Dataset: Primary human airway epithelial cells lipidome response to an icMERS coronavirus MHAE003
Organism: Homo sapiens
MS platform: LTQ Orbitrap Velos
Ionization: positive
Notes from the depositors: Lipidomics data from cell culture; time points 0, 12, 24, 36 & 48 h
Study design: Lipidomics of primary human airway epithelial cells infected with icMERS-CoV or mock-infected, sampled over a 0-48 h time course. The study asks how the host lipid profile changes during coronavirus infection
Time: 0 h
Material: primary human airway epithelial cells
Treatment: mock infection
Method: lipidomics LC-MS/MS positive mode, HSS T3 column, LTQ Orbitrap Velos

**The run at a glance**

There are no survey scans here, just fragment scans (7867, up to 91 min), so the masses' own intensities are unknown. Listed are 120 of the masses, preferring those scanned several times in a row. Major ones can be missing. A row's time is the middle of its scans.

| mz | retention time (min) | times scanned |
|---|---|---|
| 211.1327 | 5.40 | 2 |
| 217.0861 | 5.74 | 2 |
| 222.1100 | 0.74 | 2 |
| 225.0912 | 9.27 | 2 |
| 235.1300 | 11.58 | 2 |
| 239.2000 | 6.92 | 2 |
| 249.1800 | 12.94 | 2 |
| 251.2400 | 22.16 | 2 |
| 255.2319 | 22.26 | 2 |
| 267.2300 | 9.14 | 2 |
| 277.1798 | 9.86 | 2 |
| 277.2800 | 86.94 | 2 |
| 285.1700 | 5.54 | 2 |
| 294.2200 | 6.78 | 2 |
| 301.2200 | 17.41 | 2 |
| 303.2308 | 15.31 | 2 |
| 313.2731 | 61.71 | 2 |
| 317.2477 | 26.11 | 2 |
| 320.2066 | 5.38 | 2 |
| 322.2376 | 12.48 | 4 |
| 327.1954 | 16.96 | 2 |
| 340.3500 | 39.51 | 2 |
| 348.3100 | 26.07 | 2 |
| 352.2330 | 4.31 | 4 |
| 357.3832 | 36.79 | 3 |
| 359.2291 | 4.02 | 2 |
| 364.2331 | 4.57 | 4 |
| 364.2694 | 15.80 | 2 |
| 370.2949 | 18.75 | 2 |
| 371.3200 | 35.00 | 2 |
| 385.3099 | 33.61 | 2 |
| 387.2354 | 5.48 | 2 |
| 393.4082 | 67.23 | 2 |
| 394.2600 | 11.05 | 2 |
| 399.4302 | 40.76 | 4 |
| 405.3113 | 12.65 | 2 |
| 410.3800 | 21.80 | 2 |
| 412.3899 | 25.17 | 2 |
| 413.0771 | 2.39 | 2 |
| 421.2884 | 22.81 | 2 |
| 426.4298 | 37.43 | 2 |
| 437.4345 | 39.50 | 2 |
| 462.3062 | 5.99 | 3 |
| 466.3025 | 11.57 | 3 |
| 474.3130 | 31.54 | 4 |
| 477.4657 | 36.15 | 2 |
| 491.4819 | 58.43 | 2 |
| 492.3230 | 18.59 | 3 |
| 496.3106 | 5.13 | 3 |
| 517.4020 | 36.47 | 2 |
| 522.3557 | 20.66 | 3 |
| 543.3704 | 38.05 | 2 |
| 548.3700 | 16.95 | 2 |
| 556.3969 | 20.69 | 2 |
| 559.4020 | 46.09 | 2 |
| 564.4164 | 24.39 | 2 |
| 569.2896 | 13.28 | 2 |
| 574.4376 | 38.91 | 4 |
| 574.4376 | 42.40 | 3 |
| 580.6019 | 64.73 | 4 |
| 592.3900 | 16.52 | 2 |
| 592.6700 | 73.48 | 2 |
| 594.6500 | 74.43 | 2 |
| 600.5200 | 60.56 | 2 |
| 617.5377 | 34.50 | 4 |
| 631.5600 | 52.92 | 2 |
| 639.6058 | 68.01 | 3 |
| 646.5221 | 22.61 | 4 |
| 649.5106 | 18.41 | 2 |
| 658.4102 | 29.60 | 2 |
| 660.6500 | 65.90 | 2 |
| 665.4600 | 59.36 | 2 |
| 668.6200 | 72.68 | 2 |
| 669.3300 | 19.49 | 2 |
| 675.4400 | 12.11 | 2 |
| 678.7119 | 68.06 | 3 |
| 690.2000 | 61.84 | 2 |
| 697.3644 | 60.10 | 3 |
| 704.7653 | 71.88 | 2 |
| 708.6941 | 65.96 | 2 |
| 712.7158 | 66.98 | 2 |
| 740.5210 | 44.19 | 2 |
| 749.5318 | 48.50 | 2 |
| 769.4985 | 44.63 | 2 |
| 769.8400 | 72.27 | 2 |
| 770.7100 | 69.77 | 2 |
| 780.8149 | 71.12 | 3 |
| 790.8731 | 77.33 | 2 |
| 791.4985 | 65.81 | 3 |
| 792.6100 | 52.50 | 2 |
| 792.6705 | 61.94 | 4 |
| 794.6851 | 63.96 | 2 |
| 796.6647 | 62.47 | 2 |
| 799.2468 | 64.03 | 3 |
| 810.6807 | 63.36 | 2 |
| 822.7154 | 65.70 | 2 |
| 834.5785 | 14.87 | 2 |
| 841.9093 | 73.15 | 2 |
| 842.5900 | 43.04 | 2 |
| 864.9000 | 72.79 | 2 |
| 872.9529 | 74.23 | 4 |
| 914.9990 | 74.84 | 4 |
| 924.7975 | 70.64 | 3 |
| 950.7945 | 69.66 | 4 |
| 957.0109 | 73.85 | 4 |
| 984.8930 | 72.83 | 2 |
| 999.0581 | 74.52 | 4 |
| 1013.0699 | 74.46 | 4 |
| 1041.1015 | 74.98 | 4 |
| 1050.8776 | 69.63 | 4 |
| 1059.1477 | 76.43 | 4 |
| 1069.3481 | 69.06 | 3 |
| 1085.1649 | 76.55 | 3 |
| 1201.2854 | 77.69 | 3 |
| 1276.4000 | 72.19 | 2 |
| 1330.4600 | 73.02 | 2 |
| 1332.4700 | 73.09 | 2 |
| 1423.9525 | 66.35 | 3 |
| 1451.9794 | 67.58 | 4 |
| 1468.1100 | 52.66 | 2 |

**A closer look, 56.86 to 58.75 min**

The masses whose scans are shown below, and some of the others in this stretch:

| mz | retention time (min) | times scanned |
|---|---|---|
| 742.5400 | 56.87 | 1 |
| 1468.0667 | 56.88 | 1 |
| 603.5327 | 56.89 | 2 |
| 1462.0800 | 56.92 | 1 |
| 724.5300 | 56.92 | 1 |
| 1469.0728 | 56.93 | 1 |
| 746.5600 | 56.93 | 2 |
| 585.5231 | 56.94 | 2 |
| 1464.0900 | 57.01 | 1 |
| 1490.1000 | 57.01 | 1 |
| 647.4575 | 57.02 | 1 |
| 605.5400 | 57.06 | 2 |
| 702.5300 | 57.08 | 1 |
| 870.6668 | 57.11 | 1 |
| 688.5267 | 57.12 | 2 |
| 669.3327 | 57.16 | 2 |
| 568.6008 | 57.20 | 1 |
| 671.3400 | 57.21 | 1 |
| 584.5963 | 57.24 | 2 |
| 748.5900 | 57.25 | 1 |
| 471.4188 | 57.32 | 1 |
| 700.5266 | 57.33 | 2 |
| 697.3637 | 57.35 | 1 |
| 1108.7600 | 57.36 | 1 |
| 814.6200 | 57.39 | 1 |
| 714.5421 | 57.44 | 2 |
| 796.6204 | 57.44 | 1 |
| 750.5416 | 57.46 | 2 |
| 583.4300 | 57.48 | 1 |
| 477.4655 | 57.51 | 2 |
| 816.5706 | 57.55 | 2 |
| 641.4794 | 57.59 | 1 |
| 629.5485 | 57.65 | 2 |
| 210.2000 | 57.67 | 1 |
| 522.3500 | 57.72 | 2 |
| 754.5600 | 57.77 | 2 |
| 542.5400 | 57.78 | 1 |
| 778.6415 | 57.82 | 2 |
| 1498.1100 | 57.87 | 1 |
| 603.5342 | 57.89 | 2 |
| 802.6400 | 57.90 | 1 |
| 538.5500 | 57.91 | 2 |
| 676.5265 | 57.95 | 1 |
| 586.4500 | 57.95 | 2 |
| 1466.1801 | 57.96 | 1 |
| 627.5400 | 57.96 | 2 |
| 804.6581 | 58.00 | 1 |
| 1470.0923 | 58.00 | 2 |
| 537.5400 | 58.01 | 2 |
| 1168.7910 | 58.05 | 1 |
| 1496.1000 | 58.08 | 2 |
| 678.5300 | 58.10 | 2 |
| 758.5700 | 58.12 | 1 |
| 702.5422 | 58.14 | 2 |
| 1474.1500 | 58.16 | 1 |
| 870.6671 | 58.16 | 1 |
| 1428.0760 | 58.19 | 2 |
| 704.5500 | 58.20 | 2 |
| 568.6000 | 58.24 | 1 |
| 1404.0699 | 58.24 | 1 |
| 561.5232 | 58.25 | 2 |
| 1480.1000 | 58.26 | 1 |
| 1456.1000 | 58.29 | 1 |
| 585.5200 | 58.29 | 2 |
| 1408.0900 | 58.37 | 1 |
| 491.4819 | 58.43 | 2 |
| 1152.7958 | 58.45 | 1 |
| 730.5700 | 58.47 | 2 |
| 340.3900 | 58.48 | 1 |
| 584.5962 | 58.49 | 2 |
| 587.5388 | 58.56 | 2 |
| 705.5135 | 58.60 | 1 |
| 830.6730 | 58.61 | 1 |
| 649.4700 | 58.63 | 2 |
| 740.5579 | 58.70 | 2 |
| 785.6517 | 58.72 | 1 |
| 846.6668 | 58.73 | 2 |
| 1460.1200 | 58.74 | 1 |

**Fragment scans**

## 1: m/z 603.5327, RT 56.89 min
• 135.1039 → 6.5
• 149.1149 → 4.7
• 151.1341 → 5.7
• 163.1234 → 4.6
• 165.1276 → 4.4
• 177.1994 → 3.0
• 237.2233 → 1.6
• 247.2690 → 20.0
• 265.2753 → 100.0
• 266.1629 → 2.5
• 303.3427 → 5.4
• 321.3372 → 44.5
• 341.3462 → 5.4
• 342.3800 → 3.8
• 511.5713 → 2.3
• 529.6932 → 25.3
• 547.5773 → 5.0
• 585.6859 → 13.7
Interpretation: Ion formula C39H71O4+; adduct and structure open. This scan alone may not settle the call. Some main peaks are unassigned, so the spectrum may be mixed.

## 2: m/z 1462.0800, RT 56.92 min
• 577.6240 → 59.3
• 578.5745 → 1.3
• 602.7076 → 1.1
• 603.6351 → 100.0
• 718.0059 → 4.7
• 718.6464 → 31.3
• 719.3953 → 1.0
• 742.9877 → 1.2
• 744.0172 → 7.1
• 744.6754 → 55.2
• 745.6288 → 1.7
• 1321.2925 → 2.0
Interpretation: Best ion formula, uncertain: C78H156N2NaO16P2+. Another ion of the same compound would help confirm this. Some main peaks are unassigned, so the spectrum may be mixed.

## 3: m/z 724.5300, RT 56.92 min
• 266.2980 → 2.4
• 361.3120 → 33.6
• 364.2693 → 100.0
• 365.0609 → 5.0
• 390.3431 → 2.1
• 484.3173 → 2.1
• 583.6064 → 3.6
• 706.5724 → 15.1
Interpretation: Best ion formula, uncertain: C41H75NO7P+.

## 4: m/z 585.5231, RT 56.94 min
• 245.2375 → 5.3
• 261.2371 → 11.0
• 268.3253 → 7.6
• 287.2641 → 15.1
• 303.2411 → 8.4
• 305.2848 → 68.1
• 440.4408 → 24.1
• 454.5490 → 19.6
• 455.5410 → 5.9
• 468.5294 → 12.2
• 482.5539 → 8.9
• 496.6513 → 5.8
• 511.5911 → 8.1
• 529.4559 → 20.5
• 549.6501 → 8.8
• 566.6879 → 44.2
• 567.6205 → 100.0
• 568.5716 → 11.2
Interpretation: Best ion formula, uncertain: C39H69O3+. Another ion of the same compound would help confirm this. Some main peaks are unassigned, so the spectrum may be mixed.

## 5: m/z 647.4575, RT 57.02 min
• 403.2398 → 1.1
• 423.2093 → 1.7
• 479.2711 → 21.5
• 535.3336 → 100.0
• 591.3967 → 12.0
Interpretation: Likely Irgafos 168, CC(C)(C)c1ccc(OP(Oc2ccc(C(C)(C)C)cc2C(C)(C)C)Oc2ccc(C(C)(C)C)cc2C(C)(C)C)c(C(C)(C)C)c1 (C42H63O3P, [M+H]+). Estimated probability 0.83. Class: Benzene and substituted derivatives.
Candidates for C42H63O3P [M+H]+, with the chance of each: Irgafos 168, CC(C)(C)c1ccc(OP(Oc2ccc(C(C)(C)C)cc2C(C)(C)C)Oc2ccc(C(C)(C)C)cc2C(C)(C)C)c(C(C)(C)C)c1 83%; none of these 17%

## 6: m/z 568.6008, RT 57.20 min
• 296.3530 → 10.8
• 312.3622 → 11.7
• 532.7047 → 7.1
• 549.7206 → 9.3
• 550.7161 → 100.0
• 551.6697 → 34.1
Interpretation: Ion formula C37H78NO2+; adduct and structure open. This scan alone may not settle the call.

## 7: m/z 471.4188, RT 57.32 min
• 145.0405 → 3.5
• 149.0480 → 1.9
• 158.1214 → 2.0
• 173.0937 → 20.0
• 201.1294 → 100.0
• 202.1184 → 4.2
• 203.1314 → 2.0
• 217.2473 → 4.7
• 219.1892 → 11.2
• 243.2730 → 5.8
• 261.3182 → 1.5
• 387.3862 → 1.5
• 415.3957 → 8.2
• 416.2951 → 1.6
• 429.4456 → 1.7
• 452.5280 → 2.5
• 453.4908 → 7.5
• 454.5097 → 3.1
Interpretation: Best ion formula, uncertain: C32H55O2+. This scan alone may not settle the call.

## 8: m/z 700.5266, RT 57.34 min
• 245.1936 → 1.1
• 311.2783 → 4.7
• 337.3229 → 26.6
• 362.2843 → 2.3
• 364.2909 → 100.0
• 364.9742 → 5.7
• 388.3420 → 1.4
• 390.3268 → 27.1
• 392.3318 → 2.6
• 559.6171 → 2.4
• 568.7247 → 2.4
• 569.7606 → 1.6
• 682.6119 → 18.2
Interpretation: Best ion formula, uncertain: C39H75NO7P+. Estimated probability 0.60.

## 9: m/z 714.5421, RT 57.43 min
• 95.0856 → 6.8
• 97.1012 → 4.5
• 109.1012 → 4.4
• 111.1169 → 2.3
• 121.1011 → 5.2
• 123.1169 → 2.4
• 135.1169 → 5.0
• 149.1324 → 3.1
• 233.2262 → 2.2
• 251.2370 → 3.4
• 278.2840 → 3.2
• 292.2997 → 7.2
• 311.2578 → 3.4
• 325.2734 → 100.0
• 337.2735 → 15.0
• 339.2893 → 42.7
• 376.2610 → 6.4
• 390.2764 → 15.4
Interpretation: Fragment formulas: 339.2893 C21H39O3+, 325.2734 C20H37O3+. Likely formula C40H76NO7P ([M+H]+, ion C40H77NO7P+). Estimated probability 0.99. Class: Glycerophospholipids.

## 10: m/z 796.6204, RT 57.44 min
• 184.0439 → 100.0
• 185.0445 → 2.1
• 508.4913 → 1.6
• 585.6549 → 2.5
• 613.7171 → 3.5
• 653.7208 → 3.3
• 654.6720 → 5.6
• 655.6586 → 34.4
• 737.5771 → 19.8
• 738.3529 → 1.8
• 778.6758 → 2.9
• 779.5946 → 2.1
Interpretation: Best ion formula, uncertain: C46H87NO7P+. Estimated probability 0.51.

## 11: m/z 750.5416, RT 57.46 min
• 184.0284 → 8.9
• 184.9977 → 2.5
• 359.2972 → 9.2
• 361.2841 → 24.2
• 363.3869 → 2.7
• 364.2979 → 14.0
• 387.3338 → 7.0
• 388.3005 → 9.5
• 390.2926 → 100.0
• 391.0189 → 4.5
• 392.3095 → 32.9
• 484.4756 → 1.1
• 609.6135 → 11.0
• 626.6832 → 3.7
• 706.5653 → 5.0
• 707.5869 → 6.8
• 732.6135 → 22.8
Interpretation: Assigned ions: 388.3005 C28H38N+, 361.2841 C20H42O3P+. Probably PE 38:4, C43H78NO8P, as [M+H-H2O]+. Estimated probability 0.79.

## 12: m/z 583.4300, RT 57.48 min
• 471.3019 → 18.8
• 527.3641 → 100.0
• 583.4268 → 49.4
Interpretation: Best ion formula, uncertain: C37H60O3P+. This scan alone may not settle the call. Estimated probability 0.73.
Candidates for C37H59O3P [M+H]+, with the chance of each: CCCCC(CC)COP1Oc2c(cc(C(C)(C)C)cc2C(C)(C)C)Cc2cc(C(C)(C)C)cc(C(C)(C)C)c2O1 12%; CCCCCCCCOP1Oc2c(cc(C(C)(C)C)cc2C(C)(C)C)Cc2cc(C(C)(C)C)cc(C(C)(C)C)c2O1 7%; none of these 81%

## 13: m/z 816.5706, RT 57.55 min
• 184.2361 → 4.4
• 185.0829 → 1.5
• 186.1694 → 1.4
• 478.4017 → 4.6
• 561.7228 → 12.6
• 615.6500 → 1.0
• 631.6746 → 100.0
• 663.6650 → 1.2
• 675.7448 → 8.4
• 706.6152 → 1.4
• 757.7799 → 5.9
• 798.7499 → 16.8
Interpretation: Ion formula C44H83NO10P+; adduct and structure open. This scan alone may not settle the call. Some main peaks are unassigned, so the spectrum may be mixed.

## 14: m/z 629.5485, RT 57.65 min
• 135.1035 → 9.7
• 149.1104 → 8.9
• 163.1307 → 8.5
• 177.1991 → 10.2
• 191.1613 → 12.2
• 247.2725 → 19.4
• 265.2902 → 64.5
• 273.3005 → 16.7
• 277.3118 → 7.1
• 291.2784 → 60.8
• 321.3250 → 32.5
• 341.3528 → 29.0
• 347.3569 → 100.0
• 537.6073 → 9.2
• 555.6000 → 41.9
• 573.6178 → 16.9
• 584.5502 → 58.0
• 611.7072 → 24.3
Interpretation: Ion formula C41H73O4+; adduct and structure open. This scan alone may not settle the call. Some main peaks are unassigned, so the spectrum may be mixed.

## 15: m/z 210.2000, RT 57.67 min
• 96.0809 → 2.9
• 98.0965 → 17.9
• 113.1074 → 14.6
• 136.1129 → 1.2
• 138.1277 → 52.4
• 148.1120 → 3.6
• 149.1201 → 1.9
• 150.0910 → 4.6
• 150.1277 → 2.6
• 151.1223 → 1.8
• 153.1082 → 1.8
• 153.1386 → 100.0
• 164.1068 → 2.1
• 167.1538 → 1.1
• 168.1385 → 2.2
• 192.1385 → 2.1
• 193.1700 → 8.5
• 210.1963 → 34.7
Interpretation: Unknown.

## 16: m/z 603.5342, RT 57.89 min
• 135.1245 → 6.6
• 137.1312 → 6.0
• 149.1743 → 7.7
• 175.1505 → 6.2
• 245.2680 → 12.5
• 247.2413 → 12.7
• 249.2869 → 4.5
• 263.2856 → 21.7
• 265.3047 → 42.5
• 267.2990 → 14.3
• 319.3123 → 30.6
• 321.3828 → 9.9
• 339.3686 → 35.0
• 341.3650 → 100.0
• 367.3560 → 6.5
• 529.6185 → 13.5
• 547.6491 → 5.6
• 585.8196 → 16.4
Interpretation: Ion formula C39H71O4+; adduct and structure open. This scan alone may not settle the call.

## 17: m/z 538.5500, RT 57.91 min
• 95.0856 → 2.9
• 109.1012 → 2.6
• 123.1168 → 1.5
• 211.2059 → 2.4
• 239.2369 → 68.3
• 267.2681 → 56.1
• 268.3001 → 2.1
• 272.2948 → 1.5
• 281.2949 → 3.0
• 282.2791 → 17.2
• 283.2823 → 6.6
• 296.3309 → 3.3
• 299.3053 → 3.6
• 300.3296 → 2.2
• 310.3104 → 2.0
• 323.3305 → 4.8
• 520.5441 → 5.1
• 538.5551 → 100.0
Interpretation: Assigned ions: 267.2681 C18H35O+, 239.2369 C16H31O+. Likely formula C35H71NO2 ([M+H]+, ion C35H72NO2+). Estimated probability 0.76.

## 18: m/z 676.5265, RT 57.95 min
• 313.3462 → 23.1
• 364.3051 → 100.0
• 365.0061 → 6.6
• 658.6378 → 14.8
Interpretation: Best ion formula, uncertain: C37H75NO7P+. This scan alone may not settle the call.

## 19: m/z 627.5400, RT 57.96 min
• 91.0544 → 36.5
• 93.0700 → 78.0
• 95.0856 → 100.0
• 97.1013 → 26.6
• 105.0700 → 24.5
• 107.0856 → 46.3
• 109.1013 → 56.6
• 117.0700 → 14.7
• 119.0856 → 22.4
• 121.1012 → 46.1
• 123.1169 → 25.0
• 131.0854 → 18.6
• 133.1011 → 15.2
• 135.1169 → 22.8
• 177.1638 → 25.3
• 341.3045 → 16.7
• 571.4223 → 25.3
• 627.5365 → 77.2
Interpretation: Fragments with one fitting formula: 121.1012 C9H13+, 109.1013 C8H13+, 107.0856 C8H11+, 95.0856 C7H11+, 93.0700 C7H9+.

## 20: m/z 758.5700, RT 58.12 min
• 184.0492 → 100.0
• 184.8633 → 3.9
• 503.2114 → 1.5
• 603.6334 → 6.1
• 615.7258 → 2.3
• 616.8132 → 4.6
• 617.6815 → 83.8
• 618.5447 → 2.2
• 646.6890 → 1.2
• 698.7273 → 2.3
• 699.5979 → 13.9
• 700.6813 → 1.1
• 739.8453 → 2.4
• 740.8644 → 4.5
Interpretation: Best ion formula, uncertain: C42H81NO8P+. Estimated probability 0.79. Class: Glycerophospholipids.

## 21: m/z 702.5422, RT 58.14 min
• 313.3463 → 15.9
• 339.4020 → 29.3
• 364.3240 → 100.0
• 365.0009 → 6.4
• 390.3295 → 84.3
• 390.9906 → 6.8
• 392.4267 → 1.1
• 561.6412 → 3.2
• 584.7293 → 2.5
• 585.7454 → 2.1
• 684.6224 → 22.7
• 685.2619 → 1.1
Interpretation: Ion formula C39H77NO7P+; adduct and structure open. This scan alone may not settle the call.

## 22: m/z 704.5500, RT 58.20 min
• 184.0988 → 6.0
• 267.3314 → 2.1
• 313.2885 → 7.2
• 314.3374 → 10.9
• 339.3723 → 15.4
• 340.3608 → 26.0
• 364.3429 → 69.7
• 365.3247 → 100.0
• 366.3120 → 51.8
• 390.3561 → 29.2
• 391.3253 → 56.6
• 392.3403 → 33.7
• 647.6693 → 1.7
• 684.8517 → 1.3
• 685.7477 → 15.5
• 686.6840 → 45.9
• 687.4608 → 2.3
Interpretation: Best ion formula, uncertain: C39H77NO7P+. What was isolated is the M+2 isotope of that ion.

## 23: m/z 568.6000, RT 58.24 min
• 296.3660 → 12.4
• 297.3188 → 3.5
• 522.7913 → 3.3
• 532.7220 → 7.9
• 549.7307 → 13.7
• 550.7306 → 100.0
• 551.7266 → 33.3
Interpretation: Best ion formula, uncertain: C37H78NO2+.

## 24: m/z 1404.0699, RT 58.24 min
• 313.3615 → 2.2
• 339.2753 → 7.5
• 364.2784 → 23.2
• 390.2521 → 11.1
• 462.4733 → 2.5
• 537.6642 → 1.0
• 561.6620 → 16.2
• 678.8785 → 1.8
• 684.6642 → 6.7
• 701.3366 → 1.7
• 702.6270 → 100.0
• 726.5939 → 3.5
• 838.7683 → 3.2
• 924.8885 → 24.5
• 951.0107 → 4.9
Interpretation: Best ion formula, uncertain: C78H153N2O14P2+. Another ion of the same compound would help confirm this. Some main peaks are unassigned, so the spectrum may be mixed.

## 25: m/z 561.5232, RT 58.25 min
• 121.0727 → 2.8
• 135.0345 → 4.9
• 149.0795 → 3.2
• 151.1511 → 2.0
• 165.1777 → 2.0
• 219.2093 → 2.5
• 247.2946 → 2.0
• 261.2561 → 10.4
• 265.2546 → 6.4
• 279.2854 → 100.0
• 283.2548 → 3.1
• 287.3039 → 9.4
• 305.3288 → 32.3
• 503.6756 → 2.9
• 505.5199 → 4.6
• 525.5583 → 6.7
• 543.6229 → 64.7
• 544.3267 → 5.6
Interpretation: Best ion formula, uncertain: C37H69O3+. This scan alone may not settle the call. Some main peaks are unassigned, so the spectrum may be mixed.

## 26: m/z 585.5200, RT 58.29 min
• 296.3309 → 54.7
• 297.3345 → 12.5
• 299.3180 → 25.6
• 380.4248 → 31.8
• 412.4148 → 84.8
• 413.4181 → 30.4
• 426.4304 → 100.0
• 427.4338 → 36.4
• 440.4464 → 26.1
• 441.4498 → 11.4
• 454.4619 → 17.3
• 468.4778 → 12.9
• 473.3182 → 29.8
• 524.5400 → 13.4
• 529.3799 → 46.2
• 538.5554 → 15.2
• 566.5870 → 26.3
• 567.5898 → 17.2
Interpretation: Tentative formulas, best first: C34H69N2O5+, score 0.10.

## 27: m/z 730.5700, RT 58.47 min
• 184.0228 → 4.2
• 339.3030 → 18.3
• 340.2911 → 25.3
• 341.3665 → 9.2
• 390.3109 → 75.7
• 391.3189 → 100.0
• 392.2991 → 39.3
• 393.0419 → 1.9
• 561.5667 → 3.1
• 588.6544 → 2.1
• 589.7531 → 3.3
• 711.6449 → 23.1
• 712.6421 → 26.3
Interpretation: Tentative formulas, best first: C41H81NO7P+, score 0.28.

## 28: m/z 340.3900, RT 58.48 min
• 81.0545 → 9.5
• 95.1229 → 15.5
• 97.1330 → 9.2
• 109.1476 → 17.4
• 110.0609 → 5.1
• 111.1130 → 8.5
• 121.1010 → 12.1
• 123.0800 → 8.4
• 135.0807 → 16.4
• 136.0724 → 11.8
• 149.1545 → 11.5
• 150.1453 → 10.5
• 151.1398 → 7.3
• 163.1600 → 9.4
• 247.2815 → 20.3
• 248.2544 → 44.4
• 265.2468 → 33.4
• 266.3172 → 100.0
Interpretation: Fragments with one fitting formula: 121.1010 C9H13+, 110.0609 C6H8NO+.

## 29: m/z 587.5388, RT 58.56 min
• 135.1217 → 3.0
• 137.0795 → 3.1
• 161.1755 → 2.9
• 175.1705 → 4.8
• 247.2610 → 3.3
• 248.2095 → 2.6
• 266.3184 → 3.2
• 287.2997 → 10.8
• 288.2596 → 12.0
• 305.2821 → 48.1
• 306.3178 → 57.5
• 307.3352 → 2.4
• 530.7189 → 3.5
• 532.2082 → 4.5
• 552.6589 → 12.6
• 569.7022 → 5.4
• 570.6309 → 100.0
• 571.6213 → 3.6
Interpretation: Best ion formula, uncertain: C39H71O3+. This scan alone may not settle the call. Some main peaks are unassigned, so the spectrum may be mixed.

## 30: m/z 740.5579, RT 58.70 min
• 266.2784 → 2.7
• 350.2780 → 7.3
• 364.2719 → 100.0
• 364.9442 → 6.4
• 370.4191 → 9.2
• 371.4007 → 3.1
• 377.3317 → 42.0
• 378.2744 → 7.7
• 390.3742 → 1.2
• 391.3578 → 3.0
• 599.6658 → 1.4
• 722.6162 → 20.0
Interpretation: Best ion formula, uncertain: C42H79NO7P+. This scan alone may not settle the call.

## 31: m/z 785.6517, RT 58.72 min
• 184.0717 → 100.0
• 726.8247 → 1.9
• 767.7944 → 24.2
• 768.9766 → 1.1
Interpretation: Ion formula C45H90N2O6P+; adduct and structure open.

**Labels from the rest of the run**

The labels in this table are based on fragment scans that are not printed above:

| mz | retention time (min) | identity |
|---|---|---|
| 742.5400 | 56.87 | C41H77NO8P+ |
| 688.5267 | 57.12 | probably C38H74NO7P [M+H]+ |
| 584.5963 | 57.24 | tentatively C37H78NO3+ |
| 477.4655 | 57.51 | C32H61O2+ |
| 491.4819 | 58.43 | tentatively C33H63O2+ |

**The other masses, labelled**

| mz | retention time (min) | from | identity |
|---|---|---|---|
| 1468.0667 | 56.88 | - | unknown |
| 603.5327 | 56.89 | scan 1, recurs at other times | probably C39H71O4+ (the spectrum may be mixed) (perhaps background, or a peak's tail) |
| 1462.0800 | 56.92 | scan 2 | tentatively C78H156N2NaO16P2+ (the spectrum may be mixed) |
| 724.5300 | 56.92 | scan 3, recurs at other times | tentatively C41H75NO7P+ (perhaps background, or a peak's tail) |
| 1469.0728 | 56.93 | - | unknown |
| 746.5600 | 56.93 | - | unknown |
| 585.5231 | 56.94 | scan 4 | tentatively C39H69O3+ (the spectrum may be mixed) |
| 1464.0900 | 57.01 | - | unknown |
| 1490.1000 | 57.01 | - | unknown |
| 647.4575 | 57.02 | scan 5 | likely Irgafos 168, C42H63O3P [M+H]+, usually a lab contaminant |
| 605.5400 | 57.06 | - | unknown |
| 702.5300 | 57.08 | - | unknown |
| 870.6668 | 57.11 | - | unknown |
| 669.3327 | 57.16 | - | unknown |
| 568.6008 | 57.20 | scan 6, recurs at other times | probably C37H78NO2+ (perhaps background, or a peak's tail) |
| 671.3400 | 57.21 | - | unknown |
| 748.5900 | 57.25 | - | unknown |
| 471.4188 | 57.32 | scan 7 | tentatively C32H55O2+ |
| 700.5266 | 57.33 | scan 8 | tentatively C39H75NO7P+ |
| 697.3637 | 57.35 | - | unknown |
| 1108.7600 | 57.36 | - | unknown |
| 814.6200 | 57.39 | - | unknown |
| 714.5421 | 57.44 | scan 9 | probably C40H76NO7P [M+H]+ |
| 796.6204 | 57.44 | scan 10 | tentatively C46H87NO7P+ |
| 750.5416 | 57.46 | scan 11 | likely PE 38:4, C43H78NO8P [M+H-H2O]+ |
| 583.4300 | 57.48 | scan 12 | tentatively C37H60O3P+ |
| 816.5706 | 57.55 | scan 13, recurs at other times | probably C44H83NO10P+ (the spectrum may be mixed) (perhaps background, or a peak's tail) |
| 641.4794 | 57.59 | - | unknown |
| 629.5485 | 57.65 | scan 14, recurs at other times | probably C41H73O4+ (the spectrum may be mixed) (perhaps background, or a peak's tail) |
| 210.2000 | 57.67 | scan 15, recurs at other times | unknown (perhaps background, or a peak's tail) |
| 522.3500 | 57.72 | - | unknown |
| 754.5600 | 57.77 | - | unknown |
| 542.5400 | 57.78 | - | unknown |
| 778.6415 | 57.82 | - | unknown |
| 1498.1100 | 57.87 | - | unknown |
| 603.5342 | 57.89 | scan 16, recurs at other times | probably C39H71O4+ (perhaps background, or a peak's tail) |
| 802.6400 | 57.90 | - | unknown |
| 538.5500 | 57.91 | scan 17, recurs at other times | probably C35H71NO2 [M+H]+ (perhaps background, or a peak's tail) |
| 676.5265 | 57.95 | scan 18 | tentatively C37H75NO7P+ |
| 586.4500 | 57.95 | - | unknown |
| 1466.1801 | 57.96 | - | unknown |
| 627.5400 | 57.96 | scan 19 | unknown |
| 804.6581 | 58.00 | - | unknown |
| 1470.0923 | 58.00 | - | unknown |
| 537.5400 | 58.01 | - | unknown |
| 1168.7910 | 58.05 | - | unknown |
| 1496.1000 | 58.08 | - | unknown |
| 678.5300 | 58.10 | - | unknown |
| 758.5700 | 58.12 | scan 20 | tentatively C42H81NO8P+ |
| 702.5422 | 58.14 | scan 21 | probably C39H77NO7P+ |
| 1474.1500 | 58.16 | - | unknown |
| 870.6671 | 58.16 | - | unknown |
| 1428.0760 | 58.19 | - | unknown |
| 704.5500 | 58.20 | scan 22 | perhaps an isotope peak of C39H77NO7P+ |
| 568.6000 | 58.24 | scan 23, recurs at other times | tentatively C37H78NO2+ (perhaps background, or a peak's tail) |
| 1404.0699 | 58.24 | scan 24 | tentatively C78H153N2O14P2+ (the spectrum may be mixed) |
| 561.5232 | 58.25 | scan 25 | tentatively C37H69O3+ (the spectrum may be mixed) |
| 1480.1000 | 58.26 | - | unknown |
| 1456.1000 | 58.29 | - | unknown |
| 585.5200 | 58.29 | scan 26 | unknown |
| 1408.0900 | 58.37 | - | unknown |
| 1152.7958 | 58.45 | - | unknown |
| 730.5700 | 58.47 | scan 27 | unknown |
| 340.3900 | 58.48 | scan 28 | unknown |
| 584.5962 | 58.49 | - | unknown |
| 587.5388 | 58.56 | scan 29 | tentatively C39H71O3+ (the spectrum may be mixed) |
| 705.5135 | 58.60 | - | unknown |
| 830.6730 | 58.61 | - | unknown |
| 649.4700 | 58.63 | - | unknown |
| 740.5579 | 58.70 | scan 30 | tentatively C42H79NO7P+ |
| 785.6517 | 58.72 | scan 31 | probably C45H90N2O6P+ |
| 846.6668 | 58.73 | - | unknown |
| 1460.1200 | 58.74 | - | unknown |